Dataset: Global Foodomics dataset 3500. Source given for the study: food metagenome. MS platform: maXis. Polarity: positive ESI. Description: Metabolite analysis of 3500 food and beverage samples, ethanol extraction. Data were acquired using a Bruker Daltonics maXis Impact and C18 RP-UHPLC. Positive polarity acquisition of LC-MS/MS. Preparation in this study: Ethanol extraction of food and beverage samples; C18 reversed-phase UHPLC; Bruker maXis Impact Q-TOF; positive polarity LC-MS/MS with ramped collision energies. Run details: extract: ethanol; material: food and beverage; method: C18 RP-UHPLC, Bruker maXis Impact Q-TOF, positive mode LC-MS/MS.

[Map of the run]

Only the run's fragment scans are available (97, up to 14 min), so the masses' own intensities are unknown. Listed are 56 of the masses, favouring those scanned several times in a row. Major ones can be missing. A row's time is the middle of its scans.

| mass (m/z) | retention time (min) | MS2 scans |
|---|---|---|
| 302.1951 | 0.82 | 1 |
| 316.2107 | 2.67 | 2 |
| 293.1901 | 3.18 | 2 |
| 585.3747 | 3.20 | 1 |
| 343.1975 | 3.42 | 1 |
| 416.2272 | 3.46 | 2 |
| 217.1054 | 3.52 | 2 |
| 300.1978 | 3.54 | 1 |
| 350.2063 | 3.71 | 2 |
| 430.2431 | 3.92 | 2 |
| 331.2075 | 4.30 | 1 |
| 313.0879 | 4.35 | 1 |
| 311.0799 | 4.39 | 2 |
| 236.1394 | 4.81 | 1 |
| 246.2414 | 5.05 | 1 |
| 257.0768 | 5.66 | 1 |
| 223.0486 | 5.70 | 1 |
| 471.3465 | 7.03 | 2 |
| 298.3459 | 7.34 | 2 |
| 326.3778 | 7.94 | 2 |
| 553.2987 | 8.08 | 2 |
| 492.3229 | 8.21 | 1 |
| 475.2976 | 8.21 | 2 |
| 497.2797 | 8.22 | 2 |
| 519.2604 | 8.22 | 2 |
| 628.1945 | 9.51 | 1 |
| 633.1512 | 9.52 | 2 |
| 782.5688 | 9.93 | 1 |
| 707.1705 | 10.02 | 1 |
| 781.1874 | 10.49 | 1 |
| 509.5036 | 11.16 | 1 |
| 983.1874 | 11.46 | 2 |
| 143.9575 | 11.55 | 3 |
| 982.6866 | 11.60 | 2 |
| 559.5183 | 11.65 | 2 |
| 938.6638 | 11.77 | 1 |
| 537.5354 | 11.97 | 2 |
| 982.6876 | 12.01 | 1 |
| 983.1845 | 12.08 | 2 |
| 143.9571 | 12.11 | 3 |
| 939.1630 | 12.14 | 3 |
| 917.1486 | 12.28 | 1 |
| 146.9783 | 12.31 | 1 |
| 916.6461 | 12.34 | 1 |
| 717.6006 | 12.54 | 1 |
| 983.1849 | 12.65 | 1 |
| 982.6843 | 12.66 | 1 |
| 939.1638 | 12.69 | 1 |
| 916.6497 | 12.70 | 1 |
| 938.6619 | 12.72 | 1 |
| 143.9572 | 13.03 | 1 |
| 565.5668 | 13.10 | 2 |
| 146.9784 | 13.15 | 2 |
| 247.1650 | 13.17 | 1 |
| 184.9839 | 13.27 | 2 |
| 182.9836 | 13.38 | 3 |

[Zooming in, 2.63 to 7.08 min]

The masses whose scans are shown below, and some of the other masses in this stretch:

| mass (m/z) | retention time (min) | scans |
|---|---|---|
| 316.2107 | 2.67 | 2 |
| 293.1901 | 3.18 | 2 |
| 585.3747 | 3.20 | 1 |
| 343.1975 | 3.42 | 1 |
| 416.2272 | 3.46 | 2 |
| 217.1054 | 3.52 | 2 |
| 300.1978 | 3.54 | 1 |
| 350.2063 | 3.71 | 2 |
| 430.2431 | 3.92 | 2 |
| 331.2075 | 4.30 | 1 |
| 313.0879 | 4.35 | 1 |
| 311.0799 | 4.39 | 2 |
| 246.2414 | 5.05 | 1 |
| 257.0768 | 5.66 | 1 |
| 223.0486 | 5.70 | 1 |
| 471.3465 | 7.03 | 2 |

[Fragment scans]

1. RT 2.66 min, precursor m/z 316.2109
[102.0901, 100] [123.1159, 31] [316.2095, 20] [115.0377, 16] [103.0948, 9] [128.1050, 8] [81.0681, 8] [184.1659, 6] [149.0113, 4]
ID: Ion formula probably C16H30NO5+. A better scan would help confirm this.

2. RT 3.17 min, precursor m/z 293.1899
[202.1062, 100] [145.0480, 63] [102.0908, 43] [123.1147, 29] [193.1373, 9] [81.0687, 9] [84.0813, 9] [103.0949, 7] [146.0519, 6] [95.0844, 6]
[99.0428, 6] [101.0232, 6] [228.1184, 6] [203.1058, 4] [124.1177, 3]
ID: No annotation.

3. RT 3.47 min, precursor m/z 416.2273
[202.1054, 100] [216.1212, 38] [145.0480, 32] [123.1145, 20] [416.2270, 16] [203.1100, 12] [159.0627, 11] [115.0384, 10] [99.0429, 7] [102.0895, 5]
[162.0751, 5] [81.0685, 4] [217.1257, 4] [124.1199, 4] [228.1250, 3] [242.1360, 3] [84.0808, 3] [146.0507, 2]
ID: Ion formula C20H34NO8+; adduct and structure open. A better scan would help confirm this.

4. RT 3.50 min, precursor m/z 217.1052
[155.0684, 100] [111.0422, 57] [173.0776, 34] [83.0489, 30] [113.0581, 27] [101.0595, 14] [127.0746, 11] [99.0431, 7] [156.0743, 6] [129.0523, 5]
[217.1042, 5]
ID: Ion formula probably C9H14N4NaO+. The call may need more than this one scan.

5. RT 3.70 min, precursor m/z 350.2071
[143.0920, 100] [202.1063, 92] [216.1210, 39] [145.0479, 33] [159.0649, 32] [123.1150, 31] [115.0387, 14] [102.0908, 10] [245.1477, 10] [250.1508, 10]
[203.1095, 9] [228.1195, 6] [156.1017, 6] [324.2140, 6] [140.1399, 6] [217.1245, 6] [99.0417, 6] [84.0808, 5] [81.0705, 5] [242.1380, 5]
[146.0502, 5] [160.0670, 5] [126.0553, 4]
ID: Ion formula C18H28N3O4+; adduct and structure open. A better scan would help confirm this.

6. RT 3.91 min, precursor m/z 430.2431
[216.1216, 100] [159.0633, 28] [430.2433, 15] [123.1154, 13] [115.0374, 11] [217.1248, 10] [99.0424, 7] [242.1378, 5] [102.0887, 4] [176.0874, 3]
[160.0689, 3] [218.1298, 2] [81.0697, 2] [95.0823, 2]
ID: Ion formula probably C21H36NO8+. The call may need more than this one scan. Confidence 0.70.
Peaks:
m/z 216.1216 C10H18NO4+
m/z 242.1378 C12H20NO4+
m/z 430.2433 C21H36NO8+ (precursor)

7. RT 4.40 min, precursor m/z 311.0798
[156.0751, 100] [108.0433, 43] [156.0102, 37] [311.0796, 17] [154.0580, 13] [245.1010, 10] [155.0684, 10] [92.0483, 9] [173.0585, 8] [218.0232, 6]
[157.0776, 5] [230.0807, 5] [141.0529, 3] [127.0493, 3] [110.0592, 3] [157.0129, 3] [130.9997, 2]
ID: [M+H]+ of C12H14N4O4S, probably Sulfadimethoxine, COc1cc(NS(=O)(=O)c2ccc(N)cc2)nc(OC)n1. Some main peaks are unassigned, so the spectrum may be mixed.

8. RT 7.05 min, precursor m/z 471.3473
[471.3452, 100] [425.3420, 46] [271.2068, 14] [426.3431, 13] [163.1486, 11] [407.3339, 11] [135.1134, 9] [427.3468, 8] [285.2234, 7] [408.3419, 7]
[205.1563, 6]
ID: [M+H]+ of C30H46O4; a weak lead is enoxolone, CC1(C(=O)O)CCC2(C)CCC3(C)C(=CC(=O)C4C5(C)CCC(O)C(C)(C)C5CCC43C)C2C1 or something close to it. Confidence 0.52.
Chance of each structure for C30H46O4 [M+H]+:
enoxolone, CC1(C(=O)O)CCC2(C)CCC3(C)C(=CC(=O)C4C5(C)CCC(O)C(C)(C)C5CCC43C)C2C1: 0.46
CC1(C)CCC2(C(=O)O)CCC3(C)C(=CC(=O)C4C5(C)CCC(O)C(C)(C)C5CCC43C)C2C1: 0.10
Obtusilin, CC1CCC2(C(=O)O)CCC3(C)C(=CC(=O)C4C5(C)CCC(O)C(C)(C)C5CCC43C)C2C1C: 0.09
CC1(C)CCC2(C(=O)O)CCC3(C)C(C(=O)C=C4C5(C)CCC(O)C(C)(C)C5CCC43C)C2C1: 0.06
CC1(OC=O)CCC2(C)CCC3(C)C(=CC(=O)C4C5(C)CCC(O)C(C)(C)C5CCC43C)C2C1: 0.04
none of these: 0.25
Peaks:
m/z 163.1486 C12H19+
m/z 271.2068 C19H27O+
m/z 425.3420 C29H45O2+ (loss of CH2O2)
m/z 471.3452 C30H47O4+ (precursor)

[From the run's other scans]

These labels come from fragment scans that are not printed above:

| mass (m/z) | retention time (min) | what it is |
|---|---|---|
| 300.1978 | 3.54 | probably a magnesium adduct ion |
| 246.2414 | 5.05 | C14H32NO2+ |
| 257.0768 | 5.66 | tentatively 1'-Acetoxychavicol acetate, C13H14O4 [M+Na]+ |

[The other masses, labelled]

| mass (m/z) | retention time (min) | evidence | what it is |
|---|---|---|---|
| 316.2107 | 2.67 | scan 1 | tentatively C16H30NO5+ |
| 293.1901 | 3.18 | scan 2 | unassigned |
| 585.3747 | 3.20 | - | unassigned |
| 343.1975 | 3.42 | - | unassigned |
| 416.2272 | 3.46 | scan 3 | probably C20H34NO8+ |
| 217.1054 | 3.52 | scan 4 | tentatively C9H14N4NaO+ |
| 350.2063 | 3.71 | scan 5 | probably C18H28N3O4+ |
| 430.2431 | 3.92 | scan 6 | tentatively C21H36NO8+ |
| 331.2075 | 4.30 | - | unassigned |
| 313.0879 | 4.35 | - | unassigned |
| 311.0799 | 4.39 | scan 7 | likely Sulfadimethoxine, C12H14N4O4S [M+H]+ (the spectrum may be mixed), often an added standard |
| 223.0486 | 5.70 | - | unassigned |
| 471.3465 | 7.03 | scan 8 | tentatively enoxolone or an isomer, C30H46O4 [M+H]+ |